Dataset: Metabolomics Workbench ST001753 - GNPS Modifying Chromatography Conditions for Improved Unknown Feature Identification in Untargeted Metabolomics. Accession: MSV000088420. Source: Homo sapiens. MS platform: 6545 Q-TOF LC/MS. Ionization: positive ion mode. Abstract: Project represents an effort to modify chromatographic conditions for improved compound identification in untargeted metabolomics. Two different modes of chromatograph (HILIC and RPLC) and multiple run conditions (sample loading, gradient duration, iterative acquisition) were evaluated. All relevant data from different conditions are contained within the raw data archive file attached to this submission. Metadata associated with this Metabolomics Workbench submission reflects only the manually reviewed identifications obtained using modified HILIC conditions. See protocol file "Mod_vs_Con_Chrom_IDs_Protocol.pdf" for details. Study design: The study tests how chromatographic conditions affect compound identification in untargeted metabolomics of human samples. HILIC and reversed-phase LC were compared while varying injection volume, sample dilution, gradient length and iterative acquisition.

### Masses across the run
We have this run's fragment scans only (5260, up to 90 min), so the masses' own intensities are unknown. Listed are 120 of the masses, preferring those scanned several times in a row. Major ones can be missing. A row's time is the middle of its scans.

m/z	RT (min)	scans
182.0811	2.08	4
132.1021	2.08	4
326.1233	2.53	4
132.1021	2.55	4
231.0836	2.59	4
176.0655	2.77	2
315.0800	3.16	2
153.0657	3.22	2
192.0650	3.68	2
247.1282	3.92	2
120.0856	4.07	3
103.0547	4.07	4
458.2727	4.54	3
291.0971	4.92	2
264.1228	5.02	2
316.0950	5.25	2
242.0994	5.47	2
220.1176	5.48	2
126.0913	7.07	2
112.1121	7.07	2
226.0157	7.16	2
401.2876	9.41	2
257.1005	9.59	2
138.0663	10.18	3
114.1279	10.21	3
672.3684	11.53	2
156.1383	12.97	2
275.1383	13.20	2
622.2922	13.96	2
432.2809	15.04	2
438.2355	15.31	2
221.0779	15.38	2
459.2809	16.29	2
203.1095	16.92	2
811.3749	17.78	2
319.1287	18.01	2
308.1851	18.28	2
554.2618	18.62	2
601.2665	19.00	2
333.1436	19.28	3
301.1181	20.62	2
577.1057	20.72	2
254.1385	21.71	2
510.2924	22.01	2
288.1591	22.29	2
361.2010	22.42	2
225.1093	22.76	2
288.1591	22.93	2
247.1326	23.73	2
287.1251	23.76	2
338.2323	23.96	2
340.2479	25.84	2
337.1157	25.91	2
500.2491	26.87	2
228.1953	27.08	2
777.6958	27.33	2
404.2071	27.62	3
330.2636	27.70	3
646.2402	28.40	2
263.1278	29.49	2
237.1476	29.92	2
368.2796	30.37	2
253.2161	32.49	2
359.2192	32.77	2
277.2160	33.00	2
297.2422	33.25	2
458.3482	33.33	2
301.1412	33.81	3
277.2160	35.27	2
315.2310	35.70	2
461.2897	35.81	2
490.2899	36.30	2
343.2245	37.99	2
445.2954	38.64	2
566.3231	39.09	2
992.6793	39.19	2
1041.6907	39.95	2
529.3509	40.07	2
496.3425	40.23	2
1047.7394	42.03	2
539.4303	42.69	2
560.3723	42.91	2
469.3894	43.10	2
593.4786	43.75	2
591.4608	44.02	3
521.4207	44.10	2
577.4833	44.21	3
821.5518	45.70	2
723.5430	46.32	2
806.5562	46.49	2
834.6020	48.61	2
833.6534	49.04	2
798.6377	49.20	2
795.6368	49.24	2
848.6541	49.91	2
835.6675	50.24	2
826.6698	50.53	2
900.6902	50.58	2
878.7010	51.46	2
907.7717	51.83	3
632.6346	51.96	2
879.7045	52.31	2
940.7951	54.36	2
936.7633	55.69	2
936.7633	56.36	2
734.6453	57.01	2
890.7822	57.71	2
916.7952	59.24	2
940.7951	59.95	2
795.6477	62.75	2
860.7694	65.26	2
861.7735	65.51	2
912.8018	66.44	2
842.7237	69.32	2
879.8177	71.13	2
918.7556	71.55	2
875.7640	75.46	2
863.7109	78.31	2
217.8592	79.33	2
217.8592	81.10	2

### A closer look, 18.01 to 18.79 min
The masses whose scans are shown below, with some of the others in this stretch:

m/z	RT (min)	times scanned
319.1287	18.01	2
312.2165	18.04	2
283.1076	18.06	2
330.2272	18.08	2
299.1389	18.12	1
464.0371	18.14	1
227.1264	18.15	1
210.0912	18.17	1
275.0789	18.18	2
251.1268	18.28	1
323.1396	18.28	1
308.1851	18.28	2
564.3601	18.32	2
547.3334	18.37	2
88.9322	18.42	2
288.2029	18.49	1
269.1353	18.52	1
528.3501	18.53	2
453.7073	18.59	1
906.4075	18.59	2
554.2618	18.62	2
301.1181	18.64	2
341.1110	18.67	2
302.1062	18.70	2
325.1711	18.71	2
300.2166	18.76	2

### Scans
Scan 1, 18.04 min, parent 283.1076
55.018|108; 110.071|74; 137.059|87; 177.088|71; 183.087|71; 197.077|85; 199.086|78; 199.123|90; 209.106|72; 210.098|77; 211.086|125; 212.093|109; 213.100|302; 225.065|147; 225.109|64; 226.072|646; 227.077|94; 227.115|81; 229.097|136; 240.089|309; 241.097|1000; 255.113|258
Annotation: The ion is C16H15N2O3+. May be an in-source fragment. (p = 0.94).
Annotated peaks:
  55.018 = C3H3O+
  137.059 = C8H9O2+
  199.086 = C12H11N2O+ loss of C4H4O2
  199.123 = C13H15N2+ loss of C3O3
  209.106 = C14H13N2+ loss of C2H2O3
  211.086 = C13H11N2O+ loss of C3H4O2
  212.093 = C13H12N2O+•
  225.065 = C13H9N2O2+ loss of C3H6O
  229.097 = C13H13N2O2+ loss of C3H2O
  240.089 = C14H12N2O2+•
  241.097 = C14H13N2O2+ loss of C2H2O
  255.113 = C15H15N2O2+ loss of CO

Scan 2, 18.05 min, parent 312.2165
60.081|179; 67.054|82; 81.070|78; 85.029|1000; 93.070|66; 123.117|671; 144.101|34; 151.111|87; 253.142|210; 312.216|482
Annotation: Fragments are those of a acylcarnitine. Mass fits CAR 10:2, C17H29NO4, as [M+H]+.
Annotated peaks:
  60.081 = C3H10N+
  67.054 = C5H7+
  81.070 = C6H9+
  85.029 = C4H5O2+
  93.070 = C7H9+
  123.117 = C9H15+
  151.111 = C10H15O+
  253.142 = C14H21O4+ loss of C3H9N
  312.216 = C17H30NO4+ precursor

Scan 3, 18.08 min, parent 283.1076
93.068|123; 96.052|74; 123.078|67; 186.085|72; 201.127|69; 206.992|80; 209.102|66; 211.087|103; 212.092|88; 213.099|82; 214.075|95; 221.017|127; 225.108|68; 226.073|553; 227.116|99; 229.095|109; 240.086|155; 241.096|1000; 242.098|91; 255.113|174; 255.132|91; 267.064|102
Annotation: Likely formula C16H14N2O3 ([M+H]+, ion C16H15N2O3+). (p = 0.86).
Annotated peaks:
  211.087 = C13H11N2O+ loss of C3H4O2
  226.073 = C13H10N2O2+•
  241.096 = C14H13N2O2+ loss of C2H2O
  255.113 = C15H15N2O2+ loss of CO

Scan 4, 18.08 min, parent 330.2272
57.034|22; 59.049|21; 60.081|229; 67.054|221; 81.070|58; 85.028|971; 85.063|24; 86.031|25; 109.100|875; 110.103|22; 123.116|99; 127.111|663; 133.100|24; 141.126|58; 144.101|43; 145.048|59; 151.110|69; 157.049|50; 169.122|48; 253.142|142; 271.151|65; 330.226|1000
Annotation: Lipid: CAR 10:1;O (C17H31NO5, [M+H]+).
Annotated peaks:
  60.081 = C3H10N+
  67.054 = C5H7+
  81.070 = C6H9+
  85.028 = C4H5O2+
  109.100 = C8H13+
  123.116 = C9H15+
  127.111 = C8H15O+
  144.101 = C7H14NO2+
  145.048 = C6H9O4+
  157.049 = C7H9O4+
  169.122 = C10H17O2+
  330.226 = C17H32NO5+ precursor

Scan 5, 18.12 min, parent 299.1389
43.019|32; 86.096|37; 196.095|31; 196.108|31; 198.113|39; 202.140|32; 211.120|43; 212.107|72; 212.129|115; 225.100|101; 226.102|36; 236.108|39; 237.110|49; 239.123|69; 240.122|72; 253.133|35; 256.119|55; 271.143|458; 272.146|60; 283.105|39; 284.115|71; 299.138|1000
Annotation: Ion formula probably C17H19N2O3+. (p = 0.83).
Annotated peaks:
  86.096 = C5H12N+
  212.107 = C14H14NO+ loss of C3H5NO2
  253.133 = C16H17N2O+ loss of CH2O2
  256.119 = C15H16N2O2+•
  271.143 = C16H19N2O2+ loss of CO
  284.115 = C16H16N2O3+•
  299.138 = C17H19N2O3+ precursor

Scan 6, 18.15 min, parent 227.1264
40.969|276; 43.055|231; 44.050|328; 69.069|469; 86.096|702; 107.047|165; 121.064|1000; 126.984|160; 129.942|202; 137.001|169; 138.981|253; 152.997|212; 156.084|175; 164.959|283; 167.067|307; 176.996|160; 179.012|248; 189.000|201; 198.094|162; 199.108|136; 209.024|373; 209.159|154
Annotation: Low-mass fragments fit 86.096 C5H12N+, 69.069 C5H9+, 44.050 C2H6N+, 43.055 C3H7+.

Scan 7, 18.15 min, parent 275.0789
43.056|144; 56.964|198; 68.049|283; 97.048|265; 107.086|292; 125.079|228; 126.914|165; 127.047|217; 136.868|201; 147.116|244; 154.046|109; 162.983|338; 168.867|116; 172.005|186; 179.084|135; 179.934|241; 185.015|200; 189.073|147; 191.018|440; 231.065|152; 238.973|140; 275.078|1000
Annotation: Low-mass fragments fit 68.049 C4H6N+.

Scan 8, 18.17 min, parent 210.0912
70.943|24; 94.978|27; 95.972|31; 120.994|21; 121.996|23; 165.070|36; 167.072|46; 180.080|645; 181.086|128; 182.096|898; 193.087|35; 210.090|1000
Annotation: Likely formula C14H11NO ([M+H]+, ion C14H12NO+). (p = 0.90).
Ranked candidates for C14H11NO [M+H]+:
  9,10-dihydroacridine-9-carbaldehyde, O=CC1c2ccccc2Nc2ccccc21 13%
  6,11-dihydrobenzo[b][1]benzazepin-5-one, O=C1Cc2ccccc2Nc2ccccc21 3%
  none of these 84%
Annotated peaks:
  165.070 = C13H9+ loss of CH3NO
  180.080 = C13H10N+ loss of CH2O
  182.096 = C13H12N+ loss of CO
  210.090 = C14H12NO+ precursor

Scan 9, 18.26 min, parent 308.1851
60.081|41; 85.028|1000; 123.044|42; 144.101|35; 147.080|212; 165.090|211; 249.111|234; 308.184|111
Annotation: The ion is C17H26NO4+. (p = 1.00).
Annotated peaks:
  60.081 = C3H10N+
  85.028 = C4H5O2+
  123.044 = C7H7O2+
  147.080 = C10H11O+
  165.090 = C10H13O2+
  249.111 = C14H17O4+ loss of C3H9N
  308.184 = C17H26NO4+ precursor

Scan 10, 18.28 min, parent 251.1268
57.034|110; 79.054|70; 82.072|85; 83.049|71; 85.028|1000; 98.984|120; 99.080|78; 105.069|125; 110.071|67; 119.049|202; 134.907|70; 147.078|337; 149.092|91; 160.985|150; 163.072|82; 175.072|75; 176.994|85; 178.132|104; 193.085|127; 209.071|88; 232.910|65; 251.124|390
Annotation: Ion formula probably C12H20NaO4+. The call may need more than this one scan. (p = 0.62).
Annotated peaks:
  57.034 = C3H5O+
  79.054 = C6H7+
  83.049 = C5H7O+
  85.028 = C4H5O2+
  99.080 = C6H11O+
  105.069 = C8H9+
  119.049 = C8H7O+
  147.078 = C8H12NaO+
  163.072 = C8H12NaO2+ loss of C4H8O2
  175.072 = C9H12NaO2+ loss of C3H8O2
  251.124 = C12H20NaO4+ precursor

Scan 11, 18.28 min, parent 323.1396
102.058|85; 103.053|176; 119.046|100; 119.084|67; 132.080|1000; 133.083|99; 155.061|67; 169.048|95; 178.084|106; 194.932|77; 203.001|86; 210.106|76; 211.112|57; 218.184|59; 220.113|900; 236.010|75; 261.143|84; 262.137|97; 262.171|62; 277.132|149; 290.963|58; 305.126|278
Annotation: Ion formula probably C19H19N2O3+.

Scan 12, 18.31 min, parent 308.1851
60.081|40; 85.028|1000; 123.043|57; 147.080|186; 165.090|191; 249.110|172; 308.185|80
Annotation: The ion is C17H26NO4+. (p = 1.00).
Annotated peaks:
  85.028 = C4H5O2+
  123.043 = C7H7O2+
  147.080 = C10H11O+
  249.110 = C14H17O4+ loss of C3H9N
  308.185 = C17H26NO4+ precursor

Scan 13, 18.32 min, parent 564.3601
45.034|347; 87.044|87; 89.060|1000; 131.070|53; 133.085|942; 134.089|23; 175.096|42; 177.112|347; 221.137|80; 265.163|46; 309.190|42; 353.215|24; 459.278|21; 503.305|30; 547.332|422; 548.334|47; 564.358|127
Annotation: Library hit: dodecaethylene glycol; C24H50O13; [M+NH4]+; C(O)COCCOCCOCCOCCOCCOCCOCCOCCOCCOCCOCCO. (Organic oxygen compounds / Organooxygen compounds).
Annotated peaks:
  87.044 = C4H7O2+
  89.060 = C4H9O2+ from *CCOCCO
  131.070 = C6H11O3+
  133.085 = C6H13O3+ from *CCOCCOCCO
  175.096 = C8H15O4+
  177.112 = C8H17O4+ from *CCOCCOCCOCCO
  221.137 = C10H21O5+ from *CCOCCOCCOCCOCCO
  265.163 = C12H25O6+ from *CCOCCOCCOCCOCCOCCO
  309.190 = C14H29O7+ from *CCOCCOCCOCCOCCOCCOCCO
  503.305 = C22H47O12+ from *OCCOCCOCCOCCOCCOCCOCCOCCOCCOCCOCCO
  547.332 = C24H51O13+ loss of NH3
  564.358 = C24H54NO13+ precursor

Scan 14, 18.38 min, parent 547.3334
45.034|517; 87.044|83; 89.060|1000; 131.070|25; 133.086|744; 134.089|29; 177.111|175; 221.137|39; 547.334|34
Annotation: Appears at about the same time as scan 13, and together they fit one molecule, C24H50O13, as [M+NH4]+ there and [M+H]+ here. [M+H]+ of C24H50O13, probably dodecaethylene glycol, OCCOCCOCCOCCOCCOCCOCCOCCOCCOCCOCCOCCO. (p = 0.81).
Ranked candidates for C24H50O13 [M+H]+:
  dodecaethylene glycol, OCCOCCOCCOCCOCCOCCOCCOCCOCCOCCOCCOCCO 81%
  none of these 19%
Annotated peaks:
  45.034 = C2H5O+
  87.044 = C4H7O2+
  89.060 = C4H9O2+ from *CCOCCO
  133.086 = C6H13O3+ from *CCOCCOCCO
  177.111 = C8H17O4+ from *CCOCCOCCOCCO
  547.334 = C24H51O13+ precursor

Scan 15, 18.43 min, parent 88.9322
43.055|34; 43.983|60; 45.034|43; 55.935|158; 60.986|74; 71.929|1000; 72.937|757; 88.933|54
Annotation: Likely inorganic or metal-containing ion. (p = 0.80)

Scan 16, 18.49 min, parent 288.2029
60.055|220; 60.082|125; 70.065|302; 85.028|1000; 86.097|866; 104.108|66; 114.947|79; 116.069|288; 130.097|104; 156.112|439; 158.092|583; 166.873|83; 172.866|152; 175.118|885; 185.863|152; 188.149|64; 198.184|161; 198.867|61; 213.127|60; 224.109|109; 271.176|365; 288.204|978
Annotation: Level 4: C12H25N5O3 | [M+H]+.
Annotated peaks:
  70.065 = C4H8N+
  85.028 = C4H5O2+
  86.097 = C5H12N+
  130.097 = C5H12N3O+
  156.112 = C7H14N3O+
  158.092 = C6H12N3O2+
  175.118 = C6H15N4O2+
  271.176 = C12H23N4O3+ loss of NH3
  288.204 = C12H26N5O3+ precursor

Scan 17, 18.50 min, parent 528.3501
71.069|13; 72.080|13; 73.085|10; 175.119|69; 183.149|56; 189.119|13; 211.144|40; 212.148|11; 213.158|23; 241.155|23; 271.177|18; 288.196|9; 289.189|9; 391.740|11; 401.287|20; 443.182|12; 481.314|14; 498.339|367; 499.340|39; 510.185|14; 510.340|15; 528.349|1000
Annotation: Mass differences fit CH2O to 498.339.

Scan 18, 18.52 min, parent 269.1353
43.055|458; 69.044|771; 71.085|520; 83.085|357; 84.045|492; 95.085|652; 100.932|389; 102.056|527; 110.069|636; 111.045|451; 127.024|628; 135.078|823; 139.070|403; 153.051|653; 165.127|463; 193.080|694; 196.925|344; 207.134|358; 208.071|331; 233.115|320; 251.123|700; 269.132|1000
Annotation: Low-mass fragments fit 95.085 C7H11+, 83.085 C6H11+, 71.085 C5H11+, 69.044 C3H5N2+.

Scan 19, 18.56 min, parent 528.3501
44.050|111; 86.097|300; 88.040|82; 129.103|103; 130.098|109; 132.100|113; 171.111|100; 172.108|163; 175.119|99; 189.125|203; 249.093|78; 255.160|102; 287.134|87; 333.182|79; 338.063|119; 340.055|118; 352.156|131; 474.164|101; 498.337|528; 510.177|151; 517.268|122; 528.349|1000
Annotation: Mass differences fit CH2O to 498.337. Low-mass fragments fit 129.103 C6H13N2O+, 88.040 C3H6NO2+, 86.097 C5H12N+, 44.050 C2H6N+.

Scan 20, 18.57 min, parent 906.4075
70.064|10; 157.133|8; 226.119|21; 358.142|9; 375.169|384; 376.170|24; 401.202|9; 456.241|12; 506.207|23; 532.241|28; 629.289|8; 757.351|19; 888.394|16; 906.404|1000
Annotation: [M+H]+ of C37H63N9O13S2; a weak lead is CSCCC(NC(=O)C(CCC(N)=O)NC(=O)C1CCCN1C(=O)C(CCSC)NC(=O)C(CC(=O)O)NC(=O)C(NC(=O)C(CC(C)C)NC(=O)C(C)N)C(C)O)C(=O)O or something close to it. (p = 0.51). Likely class: Polypeptides.
Ranked candidates for C37H63N9O13S2 [M+H]+:
  CSCCC(NC(=O)C(CCC(N)=O)NC(=O)C1CCCN1C(=O)C(CCSC)NC(=O)C(CC(=O)O)NC(=O)C(NC(=O)C(CC(C)C)NC(=O)C(C)N)C(C)O)C(=O)O 38%
  none of these 62%
Annotated peaks:
  888.394 = C37H62N9O12S2+ loss of H2O
  906.404 = C37H64N9O13S2+ precursor

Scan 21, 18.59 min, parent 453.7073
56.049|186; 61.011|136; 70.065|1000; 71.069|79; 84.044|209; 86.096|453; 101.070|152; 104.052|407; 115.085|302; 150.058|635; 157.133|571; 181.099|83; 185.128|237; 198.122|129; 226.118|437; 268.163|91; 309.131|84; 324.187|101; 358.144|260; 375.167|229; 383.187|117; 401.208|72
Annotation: Low-mass fragments fit 157.133 C8H17N2O+, 101.070 C4H9N2O+, 86.096 C5H12N+, 84.044 C4H6NO+, 70.065 C4H8N+, 56.049 C3H6N+.

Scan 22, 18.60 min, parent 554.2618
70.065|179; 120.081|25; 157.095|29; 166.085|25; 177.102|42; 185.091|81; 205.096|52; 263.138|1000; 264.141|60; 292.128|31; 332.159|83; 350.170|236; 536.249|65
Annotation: [M+H]+ of C28H35N5O7; probably NCC(=O)NC(Cc1ccccc1)C(=O)NC(CO)C(=O)N1CCCC1C(=O)NC(Cc1ccccc1)C(=O)O or a near isomer. (p = 0.77).
Annotated peaks:
  70.065 = C4H8N+
  177.102 = C10H13N2O+
  185.091 = C8H13N2O3+
  263.138 = C14H19N2O3+
  332.159 = C17H22N3O4+
  350.170 = C17H24N3O5+
  536.249 = C28H34N5O6+ loss of H2O

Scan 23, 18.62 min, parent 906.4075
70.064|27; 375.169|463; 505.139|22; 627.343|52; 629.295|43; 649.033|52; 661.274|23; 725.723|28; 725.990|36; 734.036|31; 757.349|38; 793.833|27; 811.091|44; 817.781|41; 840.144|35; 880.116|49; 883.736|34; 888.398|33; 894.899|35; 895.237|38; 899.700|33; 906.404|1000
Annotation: [M+H]+ of C37H63N9O13S2; a weak lead is CSCCC(NC(=O)C(CCC(N)=O)NC(=O)C1CCCN1C(=O)C(CCSC)NC(=O)C(CC(=O)O)NC(=O)C(NC(=O)C(CC(C)C)NC(=O)C(C)N)C(C)O)C(=O)O or something close to it. This scan alone may not settle the call. (p = 0.50).
Ranked candidates for C37H63N9O13S2 [M+H]+:
  CSCCC(NC(=O)C(CCC(N)=O)NC(=O)C1CCCN1C(=O)C(CCSC)NC(=O)C(CC(=O)O)NC(=O)C(NC(=O)C(CC(C)C)NC(=O)C(C)N)C(C)O)C(=O)O 27%
  none of these 73%

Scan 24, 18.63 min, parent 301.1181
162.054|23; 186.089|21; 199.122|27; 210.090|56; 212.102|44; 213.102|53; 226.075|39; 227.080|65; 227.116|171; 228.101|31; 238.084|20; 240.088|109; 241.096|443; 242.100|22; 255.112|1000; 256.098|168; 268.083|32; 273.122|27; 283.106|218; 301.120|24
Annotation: Likely formula C16H16N2O4 ([M+H]+, ion C16H17N2O4+). (p = 0.86).
Annotated peaks:
  210.090 = C14H12NO+ loss of C2H5NO3
  213.102 = C13H13N2O+ loss of C3H4O3
  227.116 = C14H15N2O+ loss of C2H2O3
  240.088 = C14H12N2O2+•
  241.096 = C14H13N2O2+ loss of C2H4O2
  255.112 = C15H15N2O2+ loss of CH2O2
  283.106 = C16H15N2O3+ loss of H2O
  301.120 = C16H17N2O4+ precursor

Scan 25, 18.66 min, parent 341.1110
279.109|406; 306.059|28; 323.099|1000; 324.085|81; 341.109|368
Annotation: Mass differences fit H2O to 323.099. Ranked ion formulas (unconfirmed): C16H18N2NaO5+, score 0.56; C13H22KN2O6+, score 0.13. If right, neutral C16H18N2O5, [M+Na]+. Assuming C16H18N2NaO5+: fragments: 324.085 C16H15NNaO5+, 323.099 C16H16N2NaO4+, 279.109 C15H16N2NaO2+.

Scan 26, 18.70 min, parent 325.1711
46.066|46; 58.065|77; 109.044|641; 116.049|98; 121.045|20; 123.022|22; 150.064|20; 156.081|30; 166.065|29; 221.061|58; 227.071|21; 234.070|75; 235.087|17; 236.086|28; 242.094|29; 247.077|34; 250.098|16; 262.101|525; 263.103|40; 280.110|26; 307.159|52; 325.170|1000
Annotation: [M+H]+ of Citalopram (C20H21FN2O); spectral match. CN(C)CCCC1(c2ccc(F)cc2)OCc2cc(C#N)ccc21.
Annotated peaks:
  58.065 = C3H8N+ dimethyliminium
  109.044 = C7H6F+ fluorobenzyl
  116.049 = C8H6N+
  235.087 = C15H11N2O+ loss of C5H11F
  236.086 = C16H11FN+ loss of C4H11NO
  262.101 = C18H13FN+
  307.159 = C20H20FN2+ loss of H2O
  325.170 = C20H22FN2O+ precursor

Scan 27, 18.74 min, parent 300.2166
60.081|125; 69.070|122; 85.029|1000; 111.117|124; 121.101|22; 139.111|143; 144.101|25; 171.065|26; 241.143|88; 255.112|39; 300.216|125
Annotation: acylcarnitine; CAR 9:1; C16H29NO4; [M+H]+.
Annotated peaks:
  60.081 = C3H10N+
  69.070 = C5H9+
  85.029 = C4H5O2+
  111.117 = C8H15+
  139.111 = C9H15O+
  241.143 = C13H21O4+ loss of C3H9N
  300.216 = C16H30NO4+ precursor

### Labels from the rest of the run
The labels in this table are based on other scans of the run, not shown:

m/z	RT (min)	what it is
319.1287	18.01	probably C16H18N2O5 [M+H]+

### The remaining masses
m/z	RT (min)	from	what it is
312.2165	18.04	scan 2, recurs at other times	CAR 10:2, C17H29NO4 [M+H]+ (perhaps background, or a peak's tail)
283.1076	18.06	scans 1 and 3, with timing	probably [M+H-2H2O]+ of the molecule that gives 319.1287 (C16H18N2O5)
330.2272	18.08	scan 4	CAR 10:1;O, C17H31NO5 [M+H]+
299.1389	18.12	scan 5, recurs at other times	tentatively C17H19N2O3+ (perhaps background, or a peak's tail)
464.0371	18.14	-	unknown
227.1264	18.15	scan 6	unknown
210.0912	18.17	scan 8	probably C14H11NO [M+H]+
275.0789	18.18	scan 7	unknown
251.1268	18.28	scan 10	tentatively C12H20NaO4+
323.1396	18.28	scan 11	tentatively C19H19N2O3+
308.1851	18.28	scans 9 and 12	C17H26NO4+
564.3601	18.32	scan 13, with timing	probably [M+NH4]+ of the molecule that gives 547.3334 (likely dodecaethylene glycol), usually a lab contaminant
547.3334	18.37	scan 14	likely dodecaethylene glycol, C24H50O13 [M+H]+, usually a lab contaminant
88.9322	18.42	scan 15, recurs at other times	probably an inorganic or metal-containing ion (perhaps background, or a peak's tail)
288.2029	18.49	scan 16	probably C12H25N5O3 [M+H]+
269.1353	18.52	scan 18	unknown
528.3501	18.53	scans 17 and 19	unknown
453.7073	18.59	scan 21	unknown
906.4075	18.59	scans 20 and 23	tentatively CSCCC(NC(=O)C(CCC(N)=O)NC(=O)C1CCCN1C(=O)C(CCSC)NC(=O)C(CC(=O)O)NC(=O)C(NC(=O)C(CC(C)C)NC(=O)C(C)N)C(C)O)C(=O)O or an isomer, C37H63N9O13S2 [M+H]+
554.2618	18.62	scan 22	likely NCC(=O)NC(Cc1ccccc1)C(=O)NC(CO)C(=O)N1CCCC1C(=O)NC(Cc1ccccc1)C(=O)O or an isomer, C28H35N5O7 [M+H]+
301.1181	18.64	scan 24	probably C16H16N2O4 [M+H]+
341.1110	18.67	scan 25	unknown
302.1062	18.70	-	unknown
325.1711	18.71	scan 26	putatively Citalopram, C20H21FN2O [M+H]+
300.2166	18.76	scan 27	CAR 9:1, C16H29NO4 [M+H]+

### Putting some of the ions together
- At 18.01 min, 2 masses probably come from one molecule, C16H18N2O5: 319.1287 [M+H]+ and 283.1076 [M+H-2H2O]+.
- At 18.37 min, 2 masses probably come from one molecule, likely dodecaethylene glycol (C24H50O13), usually a lab contaminant: 547.3334 [M+H]+ and 564.3601 [M+NH4]+.